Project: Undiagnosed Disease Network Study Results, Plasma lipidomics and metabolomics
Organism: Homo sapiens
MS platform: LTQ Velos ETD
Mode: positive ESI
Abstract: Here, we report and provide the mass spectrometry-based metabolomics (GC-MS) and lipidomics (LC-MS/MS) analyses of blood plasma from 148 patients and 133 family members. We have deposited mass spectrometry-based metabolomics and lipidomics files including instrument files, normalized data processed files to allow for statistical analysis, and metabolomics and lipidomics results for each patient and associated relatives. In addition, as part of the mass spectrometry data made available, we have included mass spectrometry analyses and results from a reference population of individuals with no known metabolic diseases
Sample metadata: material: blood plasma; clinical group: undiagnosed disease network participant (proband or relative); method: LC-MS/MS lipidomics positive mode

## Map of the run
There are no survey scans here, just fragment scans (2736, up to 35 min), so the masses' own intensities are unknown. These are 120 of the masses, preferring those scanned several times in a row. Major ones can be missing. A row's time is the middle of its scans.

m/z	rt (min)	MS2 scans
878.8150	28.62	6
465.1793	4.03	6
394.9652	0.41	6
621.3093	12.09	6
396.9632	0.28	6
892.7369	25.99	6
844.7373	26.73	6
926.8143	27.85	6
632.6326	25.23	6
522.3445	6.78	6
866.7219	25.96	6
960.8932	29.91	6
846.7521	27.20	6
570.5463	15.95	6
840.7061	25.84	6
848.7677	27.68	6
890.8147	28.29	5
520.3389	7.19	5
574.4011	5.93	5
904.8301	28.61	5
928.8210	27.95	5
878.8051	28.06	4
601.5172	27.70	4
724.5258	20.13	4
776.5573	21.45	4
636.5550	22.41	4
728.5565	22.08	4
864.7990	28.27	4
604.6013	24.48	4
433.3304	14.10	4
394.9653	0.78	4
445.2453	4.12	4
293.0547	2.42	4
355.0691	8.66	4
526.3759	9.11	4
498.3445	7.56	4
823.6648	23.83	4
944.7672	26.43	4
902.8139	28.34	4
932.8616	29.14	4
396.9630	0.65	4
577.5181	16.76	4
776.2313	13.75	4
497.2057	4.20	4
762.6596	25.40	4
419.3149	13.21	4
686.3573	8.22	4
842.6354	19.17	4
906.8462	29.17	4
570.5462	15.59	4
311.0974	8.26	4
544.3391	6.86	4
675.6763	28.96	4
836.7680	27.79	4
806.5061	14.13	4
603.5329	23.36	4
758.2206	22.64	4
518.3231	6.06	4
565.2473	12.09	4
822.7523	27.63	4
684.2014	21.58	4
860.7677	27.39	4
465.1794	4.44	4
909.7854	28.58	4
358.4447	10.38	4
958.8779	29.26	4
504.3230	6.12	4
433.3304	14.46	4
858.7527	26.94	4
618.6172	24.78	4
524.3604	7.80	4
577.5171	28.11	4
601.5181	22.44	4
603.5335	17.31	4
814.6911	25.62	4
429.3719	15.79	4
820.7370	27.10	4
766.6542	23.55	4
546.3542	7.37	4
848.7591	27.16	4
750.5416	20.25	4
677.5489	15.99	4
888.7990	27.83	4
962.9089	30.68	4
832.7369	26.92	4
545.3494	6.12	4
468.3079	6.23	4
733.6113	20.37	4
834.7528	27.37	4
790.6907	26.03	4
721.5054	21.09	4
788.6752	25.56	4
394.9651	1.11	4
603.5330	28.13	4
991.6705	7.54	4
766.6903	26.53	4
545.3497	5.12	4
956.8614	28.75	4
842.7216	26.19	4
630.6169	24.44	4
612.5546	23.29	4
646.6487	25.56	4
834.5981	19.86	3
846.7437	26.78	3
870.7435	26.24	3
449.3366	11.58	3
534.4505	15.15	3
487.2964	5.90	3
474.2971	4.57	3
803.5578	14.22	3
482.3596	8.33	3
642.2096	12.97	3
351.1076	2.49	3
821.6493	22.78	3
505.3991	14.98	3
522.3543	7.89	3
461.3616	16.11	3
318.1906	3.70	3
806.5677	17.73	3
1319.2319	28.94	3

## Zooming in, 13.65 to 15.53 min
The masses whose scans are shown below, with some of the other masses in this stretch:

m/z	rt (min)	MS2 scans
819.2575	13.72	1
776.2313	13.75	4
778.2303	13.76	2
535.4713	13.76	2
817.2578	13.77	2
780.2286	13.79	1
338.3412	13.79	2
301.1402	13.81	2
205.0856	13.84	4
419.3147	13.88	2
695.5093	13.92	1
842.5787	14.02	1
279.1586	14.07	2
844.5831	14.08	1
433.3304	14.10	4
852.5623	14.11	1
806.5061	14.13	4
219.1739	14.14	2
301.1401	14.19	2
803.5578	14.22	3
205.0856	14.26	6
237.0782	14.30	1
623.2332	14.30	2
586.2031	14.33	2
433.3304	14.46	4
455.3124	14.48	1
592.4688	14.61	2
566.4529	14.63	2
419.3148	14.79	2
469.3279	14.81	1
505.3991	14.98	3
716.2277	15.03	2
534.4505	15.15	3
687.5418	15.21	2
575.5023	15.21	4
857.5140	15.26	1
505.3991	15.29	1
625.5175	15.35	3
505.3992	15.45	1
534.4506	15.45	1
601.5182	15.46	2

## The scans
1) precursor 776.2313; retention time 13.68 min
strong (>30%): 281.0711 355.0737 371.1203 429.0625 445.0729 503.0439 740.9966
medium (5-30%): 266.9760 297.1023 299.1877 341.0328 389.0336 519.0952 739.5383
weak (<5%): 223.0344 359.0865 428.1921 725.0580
Likely siloxane background ion. A better scan would help confirm this.

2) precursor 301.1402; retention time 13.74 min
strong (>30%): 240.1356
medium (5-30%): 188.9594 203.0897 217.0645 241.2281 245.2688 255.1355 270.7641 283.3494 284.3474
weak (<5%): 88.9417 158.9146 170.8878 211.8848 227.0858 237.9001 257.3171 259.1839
Ion formula probably C16H22NaO4+. A better scan would help confirm this.
Possible structures for C16H22O4 [M+Na]+ (probability): Dibutyl phthalate, CCCCOC(=O)c1ccccc1C(=O)OCCCC: 20% | MEHP, CCCCC(CC)COC(=O)c1ccccc1C(=O)O: 5% | Diisobutyl phthalate, CC(C)COC(=O)c1ccccc1C(=O)OCC(C)C: 3% | other: 72%
Peak formulas, by exact mass: 240.1356 C13H20O4+• | 255.1355 C15H20NaO2+ loss of CH2O2

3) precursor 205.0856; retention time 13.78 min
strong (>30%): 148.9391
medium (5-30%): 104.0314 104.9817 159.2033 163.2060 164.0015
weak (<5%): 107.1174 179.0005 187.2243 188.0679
Ion formula probably C12H13O3+. A better scan would help confirm this. Much of the strong signal is not assigned to this ion.

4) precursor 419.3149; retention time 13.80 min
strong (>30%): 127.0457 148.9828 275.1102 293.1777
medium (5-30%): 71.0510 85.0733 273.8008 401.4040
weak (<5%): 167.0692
Ion formula probably C26H43O4+. A better scan would help confirm this. Much of the strong signal is not assigned to this ion.

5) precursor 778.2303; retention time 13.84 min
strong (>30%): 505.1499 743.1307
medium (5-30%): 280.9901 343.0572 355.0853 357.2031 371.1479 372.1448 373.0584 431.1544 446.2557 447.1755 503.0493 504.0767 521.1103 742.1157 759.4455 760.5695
Likely siloxane background ion. A better scan would help confirm this.

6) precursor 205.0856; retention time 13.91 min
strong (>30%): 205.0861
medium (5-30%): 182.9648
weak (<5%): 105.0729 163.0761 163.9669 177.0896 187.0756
Ion formula probably C12H13O3+.

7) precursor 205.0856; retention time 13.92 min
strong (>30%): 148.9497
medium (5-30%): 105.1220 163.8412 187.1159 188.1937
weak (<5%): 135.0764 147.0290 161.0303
Ion formula probably C12H13O3+. A better scan would help confirm this. Much of the strong signal is not assigned to this ion.

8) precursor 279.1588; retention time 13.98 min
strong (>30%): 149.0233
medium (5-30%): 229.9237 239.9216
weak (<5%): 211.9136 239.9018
Likely formula C16H22O4 ([M+H]+, ion C16H23O4+). Likely class: Benzene and substituted derivatives.
Peak formulas, by exact mass: 149.0233 C8H5O3+ loss of C8H18O

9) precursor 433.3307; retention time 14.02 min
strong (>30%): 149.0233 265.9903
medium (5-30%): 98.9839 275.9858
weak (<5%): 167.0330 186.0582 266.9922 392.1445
Likely formula C27H44O4 ([M+H]+, ion C27H45O4+). Likely class: Benzene and substituted derivatives.
Possible structures for C27H44O4 [M+H]+ (probability): 2-O-decyl 1-O-nonyl benzene-1,2-dicarboxylate, CCCCCCCCCCOC(=O)c1ccccc1C(=O)OCCCCCCCCC: 10% | other: 90%
Peak formulas, by exact mass: 149.0233 C8H5O3+

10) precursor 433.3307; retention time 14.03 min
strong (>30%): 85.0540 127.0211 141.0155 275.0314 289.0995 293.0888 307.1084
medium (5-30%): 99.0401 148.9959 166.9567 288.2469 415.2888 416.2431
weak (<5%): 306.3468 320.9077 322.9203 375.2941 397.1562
Ion formula probably C27H45O4+. A better scan would help confirm this. Much of the strong signal is not assigned to this ion.

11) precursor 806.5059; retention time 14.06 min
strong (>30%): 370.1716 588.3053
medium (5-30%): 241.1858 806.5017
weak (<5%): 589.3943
Likely formula C48H69N3O6 ([M+Na]+, ion C48H69N3NaO6+). Likely class: Benzene and substituted derivatives. A better scan would help confirm this.
Peak formulas, by exact mass: 370.1716 C29H22+• | 806.5017 C48H69N3NaO6+ (precursor)

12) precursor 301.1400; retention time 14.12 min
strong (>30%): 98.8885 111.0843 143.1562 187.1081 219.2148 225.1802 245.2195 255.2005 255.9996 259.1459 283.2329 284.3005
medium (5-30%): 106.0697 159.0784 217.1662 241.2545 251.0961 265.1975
Composition C16H22NaO4+; not identified further. This ion alone may not settle the call. Much of the strong signal is not assigned to this ion.

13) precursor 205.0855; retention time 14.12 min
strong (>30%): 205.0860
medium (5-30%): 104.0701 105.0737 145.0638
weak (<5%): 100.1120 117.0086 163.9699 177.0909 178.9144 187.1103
Ion formula probably C12H13O3+.

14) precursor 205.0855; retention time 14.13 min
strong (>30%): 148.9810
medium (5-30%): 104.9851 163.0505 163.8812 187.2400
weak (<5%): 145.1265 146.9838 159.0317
Ion formula probably C12H13O3+. A better scan would help confirm this. Much of the strong signal is not assigned to this ion.

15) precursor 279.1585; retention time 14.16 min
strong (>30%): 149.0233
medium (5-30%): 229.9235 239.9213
Likely formula C16H22O4 ([M+H]+, ion C16H23O4+). Likely class: Benzene and substituted derivatives. A better scan would help confirm this.
Possible structures for C16H22O4 [M+H]+ (probability): Dibutyl phthalate, CCCCOC(=O)c1ccccc1C(=O)OCCCC: 29% | Octyl hydrogen phthalate, CCCCCCCCOC(=O)c1ccccc1C(=O)O: 5% | Diisobutyl phthalate, CC(C)COC(=O)c1ccccc1C(=O)OCC(C)C: 4% | other: 62%
Peak formulas, by exact mass: 149.0233 C8H5O3+ loss of C8H18O

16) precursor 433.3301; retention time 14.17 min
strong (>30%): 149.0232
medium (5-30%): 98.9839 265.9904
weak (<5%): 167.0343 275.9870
Likely formula C27H44O4 ([M+H]+, ion C27H45O4+). Likely class: Benzene and substituted derivatives.
Possible structures for C27H44O4 [M+H]+ (probability): 2-O-decyl 1-O-nonyl benzene-1,2-dicarboxylate, CCCCCCCCCCOC(=O)c1ccccc1C(=O)OCCCCCCCCC: 10% | other: 90%
Peak formulas, by exact mass: 149.0232 C8H5O3+

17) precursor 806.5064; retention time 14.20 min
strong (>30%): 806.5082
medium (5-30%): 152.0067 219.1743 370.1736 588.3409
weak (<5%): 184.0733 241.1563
[M+Na]+ of C48H69N3O6; a weak lead is CC(C)Cc1cc(Cn2c(=O)n(Cc3cc(CC(C)C)c(O)c(C(C)(C)C)c3)c(=O)n(Cc3cc(CC(C)C)c(O)c(C(C)(C)C)c3)c2=O)cc(C(C)(C)C)c1O or something close to it. Likely class: Benzene and substituted derivatives.
Peak formulas, by exact mass: 152.0067 C3H3N3NaO3+ | 219.1743 C15H23O+ | 241.1563 C15H22NaO+ | 370.1736 C18H25N3NaO4+ | 806.5082 C48H69N3NaO6+ (precursor)

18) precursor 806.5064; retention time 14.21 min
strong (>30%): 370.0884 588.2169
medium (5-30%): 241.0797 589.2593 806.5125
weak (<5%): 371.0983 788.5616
Ion formula probably C48H69N3NaO6+. A better scan would help confirm this. Much of the strong signal is not assigned to this ion.

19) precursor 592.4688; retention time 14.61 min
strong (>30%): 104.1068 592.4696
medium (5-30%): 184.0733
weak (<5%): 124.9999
[M+H]+ of LPC O-24:1, C32H66NO6P.
Peak formulas, by exact mass: 104.1068 C5H14NO+ | 124.9999 C2H6O4P+ | 184.0733 C5H15NO4P+ | 592.4696 C32H67NO6P+ (precursor)

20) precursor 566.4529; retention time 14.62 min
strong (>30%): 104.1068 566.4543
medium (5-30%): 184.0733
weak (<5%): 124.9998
Composition C30H65NO6P+; not identified further. Likely class: Glycerophospholipids.
Peak formulas, by exact mass: 104.1068 C5H14NO+ | 184.0733 C5H15NO4P+ | 566.4543 C30H65NO6P+ (precursor)

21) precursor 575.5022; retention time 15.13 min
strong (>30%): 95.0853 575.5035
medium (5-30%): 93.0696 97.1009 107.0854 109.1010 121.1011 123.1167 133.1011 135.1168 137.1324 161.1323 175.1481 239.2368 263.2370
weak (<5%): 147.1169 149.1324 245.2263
Composition C37H67O4+; not identified further. Likely class: Glycerolipids.
Peak formulas, by exact mass: 93.0696 C7H9+ | 95.0853 C7H11+ | 97.1009 C7H13+ | 107.0854 C8H11+ | 109.1010 C8H13+ | 121.1011 C9H13+ | 123.1167 C9H15+ | 133.1011 C10H13+ | 135.1168 C10H15+ | 137.1324 C10H17+ | 147.1169 C11H15+ | 149.1324 C11H17+ | 161.1323 C12H17+ | 175.1481 C13H19+ | 239.2368 C16H31O+ | 245.2263 C18H29+ | 263.2370 C18H31O+ | 575.5035 C37H67O4+ (precursor)

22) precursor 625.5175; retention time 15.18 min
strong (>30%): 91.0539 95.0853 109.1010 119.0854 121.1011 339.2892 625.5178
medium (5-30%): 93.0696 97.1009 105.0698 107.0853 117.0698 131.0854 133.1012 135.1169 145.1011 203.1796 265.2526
Likely formula C41H70O5 ([M+H-H2O]+, ion C41H69O4+). Likely class: Glycerolipids.
Peak formulas, by exact mass: 91.0539 C7H7+ | 93.0696 C7H9+ | 95.0853 C7H11+ | 97.1009 C7H13+ | 105.0698 C8H9+ | 107.0853 C8H11+ | 109.1010 C8H13+ | 117.0698 C9H9+ | 119.0854 C9H11+ | 121.1011 C9H13+ | 131.0854 C10H11+ | 133.1012 C10H13+ | 135.1169 C10H15+ | 145.1011 C11H13+ | 203.1796 C15H23+ | 265.2526 C18H33O+ | 339.2892 C21H39O3+ | 625.5178 C41H69O4+ (precursor)

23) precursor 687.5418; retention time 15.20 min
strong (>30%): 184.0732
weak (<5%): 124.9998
Likely formula C38H75N2O6P ([M+H]+, ion C38H76N2O6P+). Likely class: Sphingolipids.
Peak formulas, by exact mass: 184.0732 C5H15NO4P+

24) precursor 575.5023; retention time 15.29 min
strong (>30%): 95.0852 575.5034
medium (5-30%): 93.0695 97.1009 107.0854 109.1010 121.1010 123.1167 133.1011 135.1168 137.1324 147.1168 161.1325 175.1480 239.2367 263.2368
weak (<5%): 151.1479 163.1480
Composition C37H67O4+; not identified further. Likely class: Glycerolipids.
Peak formulas, by exact mass: 93.0695 C7H9+ | 95.0852 C7H11+ | 97.1009 C7H13+ | 107.0854 C8H11+ | 109.1010 C8H13+ | 121.1010 C9H13+ | 123.1167 C9H15+ | 133.1011 C10H13+ | 135.1168 C10H15+ | 137.1324 C10H17+ | 147.1168 C11H15+ | 151.1479 C11H19+ | 161.1325 C12H17+ | 163.1480 C12H19+ | 175.1480 C13H19+ | 239.2367 C16H31O+ | 263.2368 C18H31O+ | 575.5034 C37H67O4+ (precursor)

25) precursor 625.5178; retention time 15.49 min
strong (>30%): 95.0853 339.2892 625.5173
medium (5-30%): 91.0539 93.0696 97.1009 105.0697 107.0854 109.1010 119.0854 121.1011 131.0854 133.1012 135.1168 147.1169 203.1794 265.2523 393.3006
Likely formula C41H70O5 ([M+H-H2O]+, ion C41H69O4+). Likely class: Glycerolipids.
Peak formulas, by exact mass: 91.0539 C7H7+ | 93.0696 C7H9+ | 95.0853 C7H11+ | 97.1009 C7H13+ | 105.0697 C8H9+ | 107.0854 C8H11+ | 109.1010 C8H13+ | 119.0854 C9H11+ | 121.1011 C9H13+ | 131.0854 C10H11+ | 133.1012 C10H13+ | 135.1168 C10H15+ | 147.1169 C11H15+ | 203.1794 C15H23+ | 265.2523 C18H33O+ | 339.2892 C21H39O3+ | 393.3006 C24H41O4+ | 625.5173 C41H69O4+ (precursor)

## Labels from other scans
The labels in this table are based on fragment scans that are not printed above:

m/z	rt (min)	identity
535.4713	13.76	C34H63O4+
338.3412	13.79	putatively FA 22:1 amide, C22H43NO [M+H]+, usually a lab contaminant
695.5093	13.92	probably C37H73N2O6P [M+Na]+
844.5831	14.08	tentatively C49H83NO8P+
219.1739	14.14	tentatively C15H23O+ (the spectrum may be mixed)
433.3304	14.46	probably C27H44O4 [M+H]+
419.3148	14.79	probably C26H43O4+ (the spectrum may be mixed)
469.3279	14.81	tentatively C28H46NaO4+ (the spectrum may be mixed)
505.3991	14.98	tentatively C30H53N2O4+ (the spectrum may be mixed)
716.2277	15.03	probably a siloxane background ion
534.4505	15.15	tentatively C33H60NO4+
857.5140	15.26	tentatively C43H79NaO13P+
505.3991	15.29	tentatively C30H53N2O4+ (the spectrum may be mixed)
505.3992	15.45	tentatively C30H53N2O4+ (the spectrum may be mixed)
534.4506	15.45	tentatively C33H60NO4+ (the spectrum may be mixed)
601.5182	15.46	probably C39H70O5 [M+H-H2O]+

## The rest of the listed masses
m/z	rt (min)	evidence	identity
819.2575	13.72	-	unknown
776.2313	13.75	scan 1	probably a siloxane background ion
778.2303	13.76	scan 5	probably a siloxane background ion
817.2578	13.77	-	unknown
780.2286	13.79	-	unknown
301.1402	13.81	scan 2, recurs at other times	tentatively C16H22NaO4+ (perhaps background, or a peak's tail)
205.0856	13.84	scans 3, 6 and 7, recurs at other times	tentatively C12H13O3+ (the spectrum may be mixed) (perhaps background, or a peak's tail)
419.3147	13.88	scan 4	tentatively C26H43O4+ (the spectrum may be mixed)
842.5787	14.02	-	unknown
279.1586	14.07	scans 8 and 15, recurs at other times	probably C16H22O4 [M+H]+ (perhaps background, or a peak's tail)
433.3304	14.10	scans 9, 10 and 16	probably C27H44O4 [M+H]+
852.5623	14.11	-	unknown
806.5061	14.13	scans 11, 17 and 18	tentatively CC(C)Cc1cc(Cn2c(=O)n(Cc3cc(CC(C)C)c(O)c(C(C)(C)C)c3)c(=O)n(Cc3cc(CC(C)C)c(O)c(C(C)(C)C)c3)c2=O)cc(C(C)(C)C)c1O or an isomer, C48H69N3O6 [M+Na]+, usually a lab contaminant
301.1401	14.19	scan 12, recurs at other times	probably C16H22NaO4+ (the spectrum may be mixed) (perhaps background, or a peak's tail)
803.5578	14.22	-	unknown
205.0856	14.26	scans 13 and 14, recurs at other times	tentatively C12H13O3+ (perhaps background, or a peak's tail)
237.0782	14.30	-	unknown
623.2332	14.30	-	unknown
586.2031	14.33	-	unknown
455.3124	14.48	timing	probably [M+Na]+ of the molecule that gives 433.3304 (C27H44O4)
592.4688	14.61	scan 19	LPC O-24:1, C32H66NO6P [M+H]+
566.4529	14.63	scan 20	C30H65NO6P+
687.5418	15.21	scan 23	probably C38H75N2O6P [M+H]+
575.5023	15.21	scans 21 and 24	C37H67O4+
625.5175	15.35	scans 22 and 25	probably C41H70O5 [M+H-H2O]+

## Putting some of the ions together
- At 14.46 min, 2 masses probably come from one molecule, C27H44O4: 433.3304 [M+H]+ and 455.3124 [M+Na]+.